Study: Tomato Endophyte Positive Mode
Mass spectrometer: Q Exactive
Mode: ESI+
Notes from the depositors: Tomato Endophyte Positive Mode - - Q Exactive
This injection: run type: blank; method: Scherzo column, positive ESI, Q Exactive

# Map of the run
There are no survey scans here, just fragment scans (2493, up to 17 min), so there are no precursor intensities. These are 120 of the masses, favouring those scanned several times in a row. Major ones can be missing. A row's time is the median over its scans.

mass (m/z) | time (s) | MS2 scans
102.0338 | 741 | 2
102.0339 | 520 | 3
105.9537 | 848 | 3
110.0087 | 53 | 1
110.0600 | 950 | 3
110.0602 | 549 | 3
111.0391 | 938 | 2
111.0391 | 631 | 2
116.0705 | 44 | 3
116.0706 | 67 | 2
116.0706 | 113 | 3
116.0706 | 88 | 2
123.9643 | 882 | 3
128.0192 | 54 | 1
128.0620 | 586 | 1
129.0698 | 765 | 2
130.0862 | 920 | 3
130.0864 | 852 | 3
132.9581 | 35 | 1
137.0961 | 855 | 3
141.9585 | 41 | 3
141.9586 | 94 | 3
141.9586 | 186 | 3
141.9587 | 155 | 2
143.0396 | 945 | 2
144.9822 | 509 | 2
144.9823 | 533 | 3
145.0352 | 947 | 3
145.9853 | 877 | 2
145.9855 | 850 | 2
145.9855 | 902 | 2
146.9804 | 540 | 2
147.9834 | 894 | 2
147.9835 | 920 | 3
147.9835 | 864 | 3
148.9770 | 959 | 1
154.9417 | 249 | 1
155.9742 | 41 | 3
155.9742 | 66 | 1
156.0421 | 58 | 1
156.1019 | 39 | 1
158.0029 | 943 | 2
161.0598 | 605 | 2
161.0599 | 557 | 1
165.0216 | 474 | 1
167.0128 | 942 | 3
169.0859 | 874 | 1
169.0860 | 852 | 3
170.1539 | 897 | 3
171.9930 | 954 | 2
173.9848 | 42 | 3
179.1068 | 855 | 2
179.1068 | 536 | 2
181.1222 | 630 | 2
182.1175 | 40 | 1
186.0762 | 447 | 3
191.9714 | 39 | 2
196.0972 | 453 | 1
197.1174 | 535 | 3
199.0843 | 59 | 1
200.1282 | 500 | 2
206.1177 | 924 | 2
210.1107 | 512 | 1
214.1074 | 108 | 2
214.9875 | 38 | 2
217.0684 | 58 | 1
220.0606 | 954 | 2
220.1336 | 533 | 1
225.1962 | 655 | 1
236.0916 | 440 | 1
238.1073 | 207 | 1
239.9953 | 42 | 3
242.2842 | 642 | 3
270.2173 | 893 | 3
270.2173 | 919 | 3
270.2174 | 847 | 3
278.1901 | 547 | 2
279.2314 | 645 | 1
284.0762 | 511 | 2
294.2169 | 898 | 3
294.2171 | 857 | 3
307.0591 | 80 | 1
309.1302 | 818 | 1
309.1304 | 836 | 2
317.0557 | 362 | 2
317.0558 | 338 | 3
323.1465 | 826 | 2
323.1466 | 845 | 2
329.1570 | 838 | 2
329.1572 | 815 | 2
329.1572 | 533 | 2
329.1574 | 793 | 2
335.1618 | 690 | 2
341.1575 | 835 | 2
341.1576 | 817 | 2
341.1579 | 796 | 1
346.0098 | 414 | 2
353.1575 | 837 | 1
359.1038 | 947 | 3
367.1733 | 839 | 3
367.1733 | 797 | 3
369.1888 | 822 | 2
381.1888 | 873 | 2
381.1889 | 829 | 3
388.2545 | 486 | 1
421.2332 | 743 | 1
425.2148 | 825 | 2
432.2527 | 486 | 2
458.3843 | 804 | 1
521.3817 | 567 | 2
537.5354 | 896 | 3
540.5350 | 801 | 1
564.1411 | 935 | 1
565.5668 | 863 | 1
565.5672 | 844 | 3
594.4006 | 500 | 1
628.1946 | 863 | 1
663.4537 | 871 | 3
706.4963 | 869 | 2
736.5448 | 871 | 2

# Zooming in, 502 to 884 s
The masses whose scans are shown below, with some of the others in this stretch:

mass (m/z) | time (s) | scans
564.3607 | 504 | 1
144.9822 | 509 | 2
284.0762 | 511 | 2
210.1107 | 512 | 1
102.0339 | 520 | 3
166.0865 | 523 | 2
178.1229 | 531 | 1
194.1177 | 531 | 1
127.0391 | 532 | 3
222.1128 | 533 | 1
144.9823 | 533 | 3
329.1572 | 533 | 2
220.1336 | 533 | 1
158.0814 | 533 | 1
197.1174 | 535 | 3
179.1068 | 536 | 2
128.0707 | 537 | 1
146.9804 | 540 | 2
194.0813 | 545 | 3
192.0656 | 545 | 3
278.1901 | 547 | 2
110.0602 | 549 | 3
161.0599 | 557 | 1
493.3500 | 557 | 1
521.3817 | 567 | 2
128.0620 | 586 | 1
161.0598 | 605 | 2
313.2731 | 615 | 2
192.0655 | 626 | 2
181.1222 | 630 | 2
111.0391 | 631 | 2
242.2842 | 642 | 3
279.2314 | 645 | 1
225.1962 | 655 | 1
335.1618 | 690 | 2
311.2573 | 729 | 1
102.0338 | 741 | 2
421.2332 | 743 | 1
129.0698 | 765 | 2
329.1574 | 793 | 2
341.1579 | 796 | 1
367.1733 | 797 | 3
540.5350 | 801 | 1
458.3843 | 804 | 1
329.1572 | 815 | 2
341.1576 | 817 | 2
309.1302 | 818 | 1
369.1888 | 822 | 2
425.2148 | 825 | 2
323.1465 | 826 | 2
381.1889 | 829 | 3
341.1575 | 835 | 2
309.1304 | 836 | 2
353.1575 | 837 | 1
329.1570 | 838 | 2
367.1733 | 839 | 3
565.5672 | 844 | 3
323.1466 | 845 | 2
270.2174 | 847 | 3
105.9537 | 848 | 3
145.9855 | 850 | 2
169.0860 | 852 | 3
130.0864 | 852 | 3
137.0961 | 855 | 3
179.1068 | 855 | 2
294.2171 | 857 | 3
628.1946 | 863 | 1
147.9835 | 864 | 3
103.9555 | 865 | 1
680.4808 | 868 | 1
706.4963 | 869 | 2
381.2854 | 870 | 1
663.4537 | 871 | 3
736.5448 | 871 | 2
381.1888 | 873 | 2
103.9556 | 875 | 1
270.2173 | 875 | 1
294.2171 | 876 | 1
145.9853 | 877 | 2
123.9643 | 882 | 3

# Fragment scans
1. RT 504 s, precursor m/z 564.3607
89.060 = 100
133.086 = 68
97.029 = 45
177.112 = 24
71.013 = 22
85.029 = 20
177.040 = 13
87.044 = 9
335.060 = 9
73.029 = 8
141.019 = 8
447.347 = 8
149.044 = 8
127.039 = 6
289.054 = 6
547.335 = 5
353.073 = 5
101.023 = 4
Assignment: Tentatively dodecaethylene glycol, OCCOCCOCCOCCOCCOCCOCCOCCOCCOCCOCCOCCO (C24H50O13, [M+NH4]+).
Candidates for C24H50O13 [M+NH4]+, with the chance of each: dodecaethylene glycol, OCCOCCOCCOCCOCCOCCOCCOCCOCCOCCOCCOCCO: 0.60; OCCOCCOCCOCCOCCOCCCCOCCOCCOCCOCCOCCOO: 0.04; COC(COCCOCCOCCOCCOCCOCCOCCOCCOCCOCCO)OC: 0.04; none of these: 0.32
Peak assignments: 547.335 C24H51O13+; 177.112 C8H17O4+; 177.040 C6H9O6+; 149.044 C5H9O5+; 141.019 C6H5O4+; 133.086 C6H13O3+; 127.039 C6H7O3+; 101.023 C4H5O3+; 97.029 C5H5O2+; 89.060 C4H9O2+; 87.044 C4H7O2+; 85.029 C4H5O2+; 73.029 C3H5O2+; 71.013 C3H3O2+

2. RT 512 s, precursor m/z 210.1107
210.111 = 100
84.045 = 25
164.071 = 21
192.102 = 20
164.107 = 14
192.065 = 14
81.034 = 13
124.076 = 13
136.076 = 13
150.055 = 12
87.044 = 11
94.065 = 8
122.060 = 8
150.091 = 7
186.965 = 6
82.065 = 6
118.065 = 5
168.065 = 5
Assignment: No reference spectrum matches. No confident formula. Mass differences fit C3H6 to 168.065. By mass alone: 136.076 C8H10NO+, 122.060 C7H8NO+, 118.065 C8H8N+, 94.065 C6H8N+, 87.044 C4H7O2+, 84.045 C4H6NO+, 82.065 C5H8N+, 81.034 C5H5O+.

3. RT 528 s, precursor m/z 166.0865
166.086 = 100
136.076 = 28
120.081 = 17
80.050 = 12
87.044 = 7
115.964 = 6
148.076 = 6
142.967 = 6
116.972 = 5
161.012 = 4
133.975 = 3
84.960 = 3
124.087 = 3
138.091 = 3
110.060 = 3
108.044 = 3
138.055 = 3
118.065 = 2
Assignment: Ion formula C9H12NO2+; adduct and structure open.
Peak assignments: 166.086 precursor; 148.076 C9H10NO+; 138.091 C8H12NO+; 138.055 C7H8NO2+; 136.076 C8H10NO+; 120.081 C8H10N+; 118.065 C8H8N+; 110.060 C6H8NO+; 108.044 C6H6NO+; 87.044 C4H7O2+; 80.050 C5H6N+

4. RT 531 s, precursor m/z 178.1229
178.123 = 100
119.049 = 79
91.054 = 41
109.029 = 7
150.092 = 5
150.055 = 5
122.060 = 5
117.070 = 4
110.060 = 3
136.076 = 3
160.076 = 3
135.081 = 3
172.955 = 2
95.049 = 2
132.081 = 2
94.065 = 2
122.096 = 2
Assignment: Ion formula C11H16NO+; adduct and structure open.
Peak assignments: 178.123 precursor; 150.092 C9H12NO+; 122.060 C7H8NO+; 119.049 C8H7O+; 117.070 C9H9+; 91.054 C7H7+

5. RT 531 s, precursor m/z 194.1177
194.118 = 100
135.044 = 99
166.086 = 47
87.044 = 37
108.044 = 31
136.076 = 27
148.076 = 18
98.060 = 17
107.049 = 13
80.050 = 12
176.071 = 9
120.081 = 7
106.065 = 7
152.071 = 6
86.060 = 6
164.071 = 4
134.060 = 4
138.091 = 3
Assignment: Ion formula C11H16NO2+; adduct and structure open.
Peak assignments: 194.118 precursor; 166.086 C9H12NO2+; 164.071 C9H10NO2+; 152.071 C8H10NO2+; 148.076 C9H10NO+; 136.076 C8H10NO+; 135.044 C8H7O2+; 134.060 C8H8NO+; 120.081 C8H10N+; 108.044 C6H6NO+; 107.049 C7H7O+; 106.065 C7H8N+; 98.060 C5H8NO+; 87.044 C4H7O2+; 86.060 C4H8NO+; 80.050 C5H6N+

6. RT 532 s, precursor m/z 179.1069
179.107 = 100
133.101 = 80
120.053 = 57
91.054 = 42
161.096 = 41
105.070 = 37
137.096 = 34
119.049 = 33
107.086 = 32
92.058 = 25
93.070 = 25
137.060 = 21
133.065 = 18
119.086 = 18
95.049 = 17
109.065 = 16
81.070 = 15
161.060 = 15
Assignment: Ion formula C11H15O2+; adduct and structure open.
Candidates for C11H16O3 [M+H-H2O]+, with the chance of each: Loliolide, CC1(C)CC(O)CC2(C)OC(=O)C=C12: 0.11; none of these: 0.89
Peak assignments: 179.107 precursor; 161.096 C11H13O+; 137.096 C9H13O+; 137.060 C8H9O2+; 133.101 C10H13+; 133.065 C9H9O+; 119.086 C9H11+; 119.049 C8H7O+; 109.065 C7H9O+; 107.086 C8H11+; 105.070 C8H9+; 95.049 C6H7O+; 93.070 C7H9+; 91.054 C7H7+; 81.070 C6H9+

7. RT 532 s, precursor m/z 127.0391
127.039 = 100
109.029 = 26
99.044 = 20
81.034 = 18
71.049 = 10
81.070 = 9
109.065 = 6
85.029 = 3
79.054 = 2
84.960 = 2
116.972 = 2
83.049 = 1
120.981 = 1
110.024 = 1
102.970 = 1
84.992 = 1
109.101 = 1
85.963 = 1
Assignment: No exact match. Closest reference: 3,4-dihydroxyphenylglycol, OCC(O)c1ccc(O)c(O)c1 ([M+H-H2O]+ 153.0546), shifted by -26.0157 (-C2H2). That gives C6H7O3+. The link is tentative.
Peak assignments: 127.039 precursor; 109.029 C6H5O2+; 99.044 C5H7O2+; 85.029 C4H5O2+; 83.049 C5H7O+; 81.034 C5H5O+; 71.049 C4H7O+

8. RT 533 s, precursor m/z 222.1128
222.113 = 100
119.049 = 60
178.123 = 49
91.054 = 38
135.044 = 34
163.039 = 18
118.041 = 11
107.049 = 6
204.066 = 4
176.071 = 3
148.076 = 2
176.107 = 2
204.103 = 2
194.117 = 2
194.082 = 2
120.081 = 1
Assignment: Ion formula C12H16NO3+; adduct and structure open.
Peak assignments: 222.113 precursor; 178.123 C11H16NO+; 176.071 C10H10NO2+; 163.039 C9H7O3+; 135.044 C8H7O2+; 119.049 C8H7O+; 118.041 C8H6O+•; 107.049 C7H7O+; 91.054 C7H7+

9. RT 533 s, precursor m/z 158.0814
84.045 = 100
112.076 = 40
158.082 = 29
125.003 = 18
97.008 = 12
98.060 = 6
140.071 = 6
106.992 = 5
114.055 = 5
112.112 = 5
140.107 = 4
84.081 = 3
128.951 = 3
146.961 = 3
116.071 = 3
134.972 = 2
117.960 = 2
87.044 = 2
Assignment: Ion formula C7H12NO3+; adduct and structure open.
Peak assignments: 158.082 precursor; 140.071 C7H10NO2+; 114.055 C5H8NO2+; 112.076 C6H10NO+; 98.060 C5H8NO+; 84.045 C4H6NO+

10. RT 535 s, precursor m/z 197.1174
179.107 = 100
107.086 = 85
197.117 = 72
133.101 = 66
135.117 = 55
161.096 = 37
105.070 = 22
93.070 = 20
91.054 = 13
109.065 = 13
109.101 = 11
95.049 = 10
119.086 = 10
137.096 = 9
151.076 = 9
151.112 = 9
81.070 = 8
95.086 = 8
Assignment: C11H16O3, seen as [M+H]+. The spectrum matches Loliolide, OC1CC(C)(C)C2=CC(=O)OC2(C)C1 (MSI level 2). Compound class: Organoheterocyclic compounds > Benzofurans.
Peak assignments: 197.117 precursor; 179.107 C11H15O2+; 161.096 C11H13O+; 151.112 C10H15O+; 151.076 C9H11O2+; 137.096 C9H13O+; 135.117 C10H15+; 133.101 C10H13+; 119.086 C9H11+; 109.101 C8H13+; 109.065 C7H9O+; 107.086 C8H11+; 105.070 C8H9+; 95.086 C7H11+; 95.049 C6H7O+; 93.070 C7H9+; 91.054 C7H7+; 81.070 C6H9+

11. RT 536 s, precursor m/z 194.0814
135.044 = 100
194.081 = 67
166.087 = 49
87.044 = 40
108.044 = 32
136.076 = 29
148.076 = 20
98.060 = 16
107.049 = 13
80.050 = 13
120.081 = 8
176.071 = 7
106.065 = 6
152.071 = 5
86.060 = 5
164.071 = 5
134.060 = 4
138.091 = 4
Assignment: Ion formula C10H12NO3+; adduct and structure open.
Peak assignments: 194.081 precursor; 176.071 C10H10NO2+; 166.087 C9H12NO2+; 164.071 C9H10NO2+; 152.071 C8H10NO2+; 148.076 C9H10NO+; 136.076 C8H10NO+; 135.044 C8H7O2+; 134.060 C8H8NO+; 120.081 C8H10N+; 108.044 C6H6NO+; 107.049 C7H7O+; 106.065 C7H8N+; 98.060 C5H8NO+; 87.044 C4H7O2+; 86.060 C4H8NO+; 80.050 C5H6N+

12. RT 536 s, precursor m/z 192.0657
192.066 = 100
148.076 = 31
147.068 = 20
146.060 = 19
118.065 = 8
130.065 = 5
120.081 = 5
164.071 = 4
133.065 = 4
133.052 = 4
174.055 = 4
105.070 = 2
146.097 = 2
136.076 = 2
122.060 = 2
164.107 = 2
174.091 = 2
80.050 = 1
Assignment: Ion formula C10H10NO3+; adduct and structure open.
Peak assignments: 192.066 precursor; 174.055 C10H8NO2+; 164.071 C9H10NO2+; 148.076 C9H10NO+; 147.068 C9H9NO+•; 146.060 C9H8NO+; 136.076 C8H10NO+; 133.065 C9H9O+; 133.052 C8H7NO+•; 130.065 C9H8N+; 122.060 C7H8NO+; 120.081 C8H10N+; 118.065 C8H8N+; 105.070 C8H9+; 80.050 C5H6N+

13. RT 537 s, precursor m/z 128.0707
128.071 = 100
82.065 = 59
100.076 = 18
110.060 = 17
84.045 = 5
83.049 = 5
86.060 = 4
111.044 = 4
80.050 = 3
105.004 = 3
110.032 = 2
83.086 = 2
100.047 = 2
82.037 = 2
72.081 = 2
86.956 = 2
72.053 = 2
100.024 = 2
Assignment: Ion formula C6H10NO2+; adduct and structure open.
Peak assignments: 128.071 precursor; 111.044 C6H7O2+; 110.060 C6H8NO+; 100.076 C5H10NO+; 86.060 C4H8NO+; 84.045 C4H6NO+; 83.049 C5H7O+; 82.065 C5H8N+; 80.050 C5H6N+

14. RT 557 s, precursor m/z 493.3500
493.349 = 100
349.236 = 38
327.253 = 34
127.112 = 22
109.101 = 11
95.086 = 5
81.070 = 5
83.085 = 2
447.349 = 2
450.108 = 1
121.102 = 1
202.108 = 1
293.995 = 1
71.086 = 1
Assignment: Best ion formula, uncertain: C27H50NaO6+.
Peak assignments: 493.349 precursor; 349.236 C19H34NaO4+; 327.253 C19H35O4+; 127.112 C8H15O+; 109.101 C8H13+; 95.086 C7H11+; 83.085 C6H11+; 81.070 C6H9+

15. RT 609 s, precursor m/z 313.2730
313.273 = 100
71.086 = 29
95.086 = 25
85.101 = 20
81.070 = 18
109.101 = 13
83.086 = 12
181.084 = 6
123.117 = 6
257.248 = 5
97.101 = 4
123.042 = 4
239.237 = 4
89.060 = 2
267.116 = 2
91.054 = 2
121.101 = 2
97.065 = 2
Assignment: Likely the lipid MG 16:0 (C19H38O4, [M+H-H2O]+).
Peak assignments: 313.273 precursor; 257.248 C16H33O2+; 239.237 C16H31O+; 123.117 C9H15+; 121.101 C9H13+; 109.101 C8H13+; 97.101 C7H13+; 97.065 C6H9O+; 95.086 C7H11+; 91.054 C7H7+; 85.101 C6H13+; 83.086 C6H11+; 81.070 C6H9+; 71.086 C5H11+

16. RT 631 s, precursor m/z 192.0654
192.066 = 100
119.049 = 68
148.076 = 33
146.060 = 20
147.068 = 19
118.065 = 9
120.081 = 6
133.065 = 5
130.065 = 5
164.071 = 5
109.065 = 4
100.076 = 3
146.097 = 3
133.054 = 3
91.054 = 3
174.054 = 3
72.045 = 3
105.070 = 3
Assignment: Ion formula C10H10NO3+; adduct and structure open. This scan alone may not settle the call.
Peak assignments: 192.066 precursor; 164.071 C9H10NO2+; 148.076 C9H10NO+; 147.068 C9H9NO+•; 146.060 C9H8NO+; 133.065 C9H9O+; 130.065 C9H8N+; 120.081 C8H10N+; 119.049 C8H7O+; 118.065 C8H8N+; 109.065 C7H9O+; 91.054 C7H7+

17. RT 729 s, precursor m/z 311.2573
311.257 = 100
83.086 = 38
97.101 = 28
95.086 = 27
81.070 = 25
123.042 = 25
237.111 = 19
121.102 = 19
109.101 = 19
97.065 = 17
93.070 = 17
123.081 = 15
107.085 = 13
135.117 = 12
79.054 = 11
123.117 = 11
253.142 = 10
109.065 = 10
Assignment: Ion formula C19H35O3+; adduct and structure open.
Peak assignments: 311.257 precursor; 135.117 C10H15+; 123.117 C9H15+; 123.081 C8H11O+; 121.102 C9H13+; 109.101 C8H13+; 109.065 C7H9O+; 107.085 C8H11+; 97.101 C7H13+; 97.065 C6H9O+; 95.086 C7H11+; 93.070 C7H9+; 83.086 C6H11+; 81.070 C6H9+; 79.054 C6H7+

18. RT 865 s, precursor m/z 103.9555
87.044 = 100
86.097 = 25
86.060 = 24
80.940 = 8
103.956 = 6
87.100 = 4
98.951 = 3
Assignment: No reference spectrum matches. No confident formula.

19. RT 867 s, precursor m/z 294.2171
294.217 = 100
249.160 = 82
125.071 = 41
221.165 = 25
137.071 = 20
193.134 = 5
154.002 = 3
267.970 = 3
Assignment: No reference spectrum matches. Candidate ion formulas, none certain: C16H28N3O2+, score 0.65. Assuming C16H28N3O2+: assigned ions: 249.160 C14H21N2O2+, 221.165 C13H21N2O+, 193.134 C11H17N2O+, 137.071 C7H9N2O+, 125.071 C6H9N2O+. Mass differences fit C2H7N to 249.160.

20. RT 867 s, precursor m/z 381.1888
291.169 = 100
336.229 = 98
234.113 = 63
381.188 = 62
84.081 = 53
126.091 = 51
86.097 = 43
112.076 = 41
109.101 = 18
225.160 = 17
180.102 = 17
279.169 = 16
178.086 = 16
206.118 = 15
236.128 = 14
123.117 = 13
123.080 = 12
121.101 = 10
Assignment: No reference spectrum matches. No confident formula. By mass alone: 126.091 C7H12NO+, 123.117 C9H15+, 121.101 C9H13+, 112.076 C6H10NO+, 109.101 C8H13+, 86.097 C5H12N+, 84.081 C5H10N+.

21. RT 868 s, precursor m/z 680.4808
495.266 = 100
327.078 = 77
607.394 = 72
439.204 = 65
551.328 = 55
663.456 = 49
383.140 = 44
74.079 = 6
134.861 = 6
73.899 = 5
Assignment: Likely Tris(2,4-di-tert-butylphenyl)phosphate, CC(C)(C)c1ccc(OP(=O)(Oc2ccc(C(C)(C)C)cc2C(C)(C)C)Oc2ccc(C(C)(C)C)cc2C(C)(C)C)c(C(C)(C)C)c1 (C42H63O4P, [M+NH4]+).
Candidates for C42H63O4P [M+NH4]+, with the chance of each: Tris(2,4-di-tert-butylphenyl)phosphate, CC(C)(C)c1ccc(OP(=O)(Oc2ccc(C(C)(C)C)cc2C(C)(C)C)Oc2ccc(C(C)(C)C)cc2C(C)(C)C)c(C(C)(C)C)c1: 0.83; none of these: 0.17
Peak assignments: 663.456 C42H64O4P+; 607.394 C38H56O4P+; 551.328 C34H48O4P+; 495.266 C30H40O4P+; 439.204 C26H32O4P+; 383.140 C22H24O4P+; 327.078 C18H16O4P+

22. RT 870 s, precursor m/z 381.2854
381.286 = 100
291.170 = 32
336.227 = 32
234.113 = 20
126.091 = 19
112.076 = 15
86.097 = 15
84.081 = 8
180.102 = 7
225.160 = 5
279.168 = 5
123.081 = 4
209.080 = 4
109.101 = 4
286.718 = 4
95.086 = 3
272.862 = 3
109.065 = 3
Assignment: Best ion formula, uncertain: C20H37N4O3+. This scan alone may not settle the call.

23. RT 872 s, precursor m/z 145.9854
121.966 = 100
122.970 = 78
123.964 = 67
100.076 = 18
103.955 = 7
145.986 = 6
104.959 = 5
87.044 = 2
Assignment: Reads as inorganic or metal-containing ion.

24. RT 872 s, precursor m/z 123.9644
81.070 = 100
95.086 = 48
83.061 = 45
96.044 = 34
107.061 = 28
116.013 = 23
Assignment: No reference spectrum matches. No confident formula.

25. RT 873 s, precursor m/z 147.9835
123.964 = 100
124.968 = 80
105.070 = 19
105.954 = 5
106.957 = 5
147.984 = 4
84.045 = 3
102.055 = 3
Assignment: Reads as inorganic or metal-containing ion.

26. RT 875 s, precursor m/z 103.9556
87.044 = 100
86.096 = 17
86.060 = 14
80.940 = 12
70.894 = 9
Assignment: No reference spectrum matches. No confident formula.

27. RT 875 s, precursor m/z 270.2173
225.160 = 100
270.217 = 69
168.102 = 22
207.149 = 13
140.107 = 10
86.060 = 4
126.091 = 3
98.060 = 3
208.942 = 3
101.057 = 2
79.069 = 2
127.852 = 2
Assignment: C14H28N3O2+; most likely C14H27N3O2 as [M+H]+. No structure assigned.
Peak assignments: 270.217 precursor; 225.160 C12H21N2O2+; 207.149 C12H19N2O+; 168.102 C9H14NO2+; 140.107 C8H14NO+

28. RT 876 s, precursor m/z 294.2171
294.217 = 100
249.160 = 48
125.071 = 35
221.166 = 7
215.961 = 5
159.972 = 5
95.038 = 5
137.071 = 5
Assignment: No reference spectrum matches. Candidate ion formulas, none certain: C16H28N3O2+, score 0.52. Assuming C16H28N3O2+: fragments: 249.160 C14H21N2O2+, 221.166 C13H21N2O+, 137.071 C7H9N2O+, 125.071 C6H9N2O+. Mass differences fit C2H7N to 249.160.

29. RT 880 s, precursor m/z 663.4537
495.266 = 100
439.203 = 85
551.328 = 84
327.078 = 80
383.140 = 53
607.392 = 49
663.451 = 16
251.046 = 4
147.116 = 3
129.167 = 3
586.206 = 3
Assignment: Appears at about the same time as scan 21, and the two masses fit one molecule, C42H63O4P, as [M+NH4]+ there and [M+H]+ here. From this scan alone: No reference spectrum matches. Candidate ion formulas, none certain: C42H64O4P+, score 0.58. The first would be C42H63O4P as [M+H]+. Assuming C42H64O4P+: assigned product ions: 607.392 C38H56O4P+, 551.328 C34H48O4P+, 495.266 C30H40O4P+, 439.203 C26H32O4P+, 383.140 C22H24O4P+, 327.078 C18H16O4P+, 251.046 C12H12O4P+. Mass differences fit C4H8 to 607.392.

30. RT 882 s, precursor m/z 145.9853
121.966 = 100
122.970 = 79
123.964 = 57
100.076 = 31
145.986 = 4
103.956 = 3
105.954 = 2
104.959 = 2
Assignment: Reads as inorganic or metal-containing ion.

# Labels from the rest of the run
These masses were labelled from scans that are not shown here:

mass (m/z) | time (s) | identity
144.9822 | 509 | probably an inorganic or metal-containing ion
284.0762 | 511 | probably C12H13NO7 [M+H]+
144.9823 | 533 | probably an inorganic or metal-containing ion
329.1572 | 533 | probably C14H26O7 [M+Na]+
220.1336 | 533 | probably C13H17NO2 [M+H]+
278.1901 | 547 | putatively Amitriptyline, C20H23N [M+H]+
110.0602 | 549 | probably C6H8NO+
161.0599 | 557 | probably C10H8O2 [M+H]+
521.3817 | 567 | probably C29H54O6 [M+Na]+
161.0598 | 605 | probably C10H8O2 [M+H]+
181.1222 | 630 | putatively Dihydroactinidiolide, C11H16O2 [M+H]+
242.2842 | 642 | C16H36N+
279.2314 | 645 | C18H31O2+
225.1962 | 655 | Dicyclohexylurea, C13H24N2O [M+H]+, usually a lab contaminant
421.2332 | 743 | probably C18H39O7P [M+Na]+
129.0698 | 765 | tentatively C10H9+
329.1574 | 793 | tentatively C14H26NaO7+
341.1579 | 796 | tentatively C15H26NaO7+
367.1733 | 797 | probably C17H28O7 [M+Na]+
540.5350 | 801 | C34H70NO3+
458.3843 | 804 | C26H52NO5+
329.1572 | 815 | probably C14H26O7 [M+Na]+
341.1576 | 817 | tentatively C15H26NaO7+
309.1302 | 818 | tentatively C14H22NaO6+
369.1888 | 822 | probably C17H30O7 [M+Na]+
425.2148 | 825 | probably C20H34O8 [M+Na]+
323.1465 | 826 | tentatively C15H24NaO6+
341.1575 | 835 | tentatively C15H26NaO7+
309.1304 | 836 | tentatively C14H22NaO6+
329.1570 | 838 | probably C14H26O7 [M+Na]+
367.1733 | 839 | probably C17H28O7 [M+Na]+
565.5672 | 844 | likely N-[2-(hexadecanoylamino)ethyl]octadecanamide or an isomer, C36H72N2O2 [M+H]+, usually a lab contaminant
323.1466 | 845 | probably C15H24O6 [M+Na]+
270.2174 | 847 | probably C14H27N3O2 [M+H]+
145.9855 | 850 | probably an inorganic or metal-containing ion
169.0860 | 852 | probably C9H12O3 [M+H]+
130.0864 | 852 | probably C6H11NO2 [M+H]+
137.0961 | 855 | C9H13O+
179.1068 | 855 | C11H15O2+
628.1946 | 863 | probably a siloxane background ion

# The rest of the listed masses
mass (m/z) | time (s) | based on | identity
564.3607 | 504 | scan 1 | tentatively dodecaethylene glycol, C24H50O13 [M+NH4]+, usually a lab contaminant
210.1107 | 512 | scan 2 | unlabelled
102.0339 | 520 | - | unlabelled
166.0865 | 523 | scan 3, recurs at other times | C9H12NO2+ (perhaps background, or a peak's tail)
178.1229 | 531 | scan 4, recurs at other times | C11H16NO+ (perhaps background, or a peak's tail)
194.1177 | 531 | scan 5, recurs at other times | C11H16NO2+ (perhaps background, or a peak's tail)
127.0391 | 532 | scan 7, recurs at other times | C6H7O3+ (perhaps background, or a peak's tail)
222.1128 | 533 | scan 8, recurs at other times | C12H16NO3+ (perhaps background, or a peak's tail)
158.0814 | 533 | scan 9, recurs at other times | C7H12NO3+ (perhaps background, or a peak's tail)
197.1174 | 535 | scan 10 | putatively Loliolide, C11H16O3 [M+H]+
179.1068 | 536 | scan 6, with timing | probably [M+H-H2O]+ of the molecule that gives 197.1174 (putatively Loliolide)
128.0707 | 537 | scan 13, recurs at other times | C6H10NO2+ (perhaps background, or a peak's tail)
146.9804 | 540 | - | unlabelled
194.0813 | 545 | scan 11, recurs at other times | C10H12NO3+ (perhaps background, or a peak's tail)
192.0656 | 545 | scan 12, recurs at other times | C10H10NO3+ (perhaps background, or a peak's tail)
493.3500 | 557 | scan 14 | tentatively C27H50NaO6+
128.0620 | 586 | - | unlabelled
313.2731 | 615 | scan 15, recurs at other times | likely MG 16:0, C19H38O4 [M+H-H2O]+ (perhaps background, or a peak's tail)
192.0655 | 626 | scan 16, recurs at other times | probably C10H10NO3+ (perhaps background, or a peak's tail)
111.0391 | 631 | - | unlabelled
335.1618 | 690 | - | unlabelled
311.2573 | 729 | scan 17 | C19H35O3+
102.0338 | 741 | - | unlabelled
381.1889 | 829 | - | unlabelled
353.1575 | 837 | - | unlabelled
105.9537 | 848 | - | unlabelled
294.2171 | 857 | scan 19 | unlabelled
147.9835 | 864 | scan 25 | probably an inorganic or metal-containing ion
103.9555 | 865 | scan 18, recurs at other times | unlabelled (perhaps background, or a peak's tail)
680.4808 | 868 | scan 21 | likely Tris(2,4-di-tert-butylphenyl)phosphate, C42H63O4P [M+NH4]+, usually a lab contaminant
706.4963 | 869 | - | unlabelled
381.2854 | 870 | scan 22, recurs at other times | tentatively C20H37N4O3+ (perhaps background, or a peak's tail)
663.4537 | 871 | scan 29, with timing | probably [M+H]+ of the molecule that gives 680.4808 (likely Tris(2,4-di-tert-butylphenyl)phosphate), usually a lab contaminant
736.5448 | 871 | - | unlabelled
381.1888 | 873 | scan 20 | unlabelled
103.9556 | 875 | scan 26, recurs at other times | unlabelled (perhaps background, or a peak's tail)
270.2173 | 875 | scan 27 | probably C14H27N3O2 [M+H]+
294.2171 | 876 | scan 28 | unlabelled
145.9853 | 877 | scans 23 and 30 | probably an inorganic or metal-containing ion
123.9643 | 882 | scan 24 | unlabelled

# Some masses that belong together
- At 535 s, 2 masses probably come from one molecule, putatively Loliolide (C11H16O3): 197.1174 [M+H]+ and 179.1068 [M+H-H2O]+.
- At 868 s, 2 masses probably come from one molecule, likely Tris(2,4-di-tert-butylphenyl)phosphate (C42H63O4P), usually a lab contaminant: 680.4808 [M+NH4]+ and 663.4537 [M+H]+.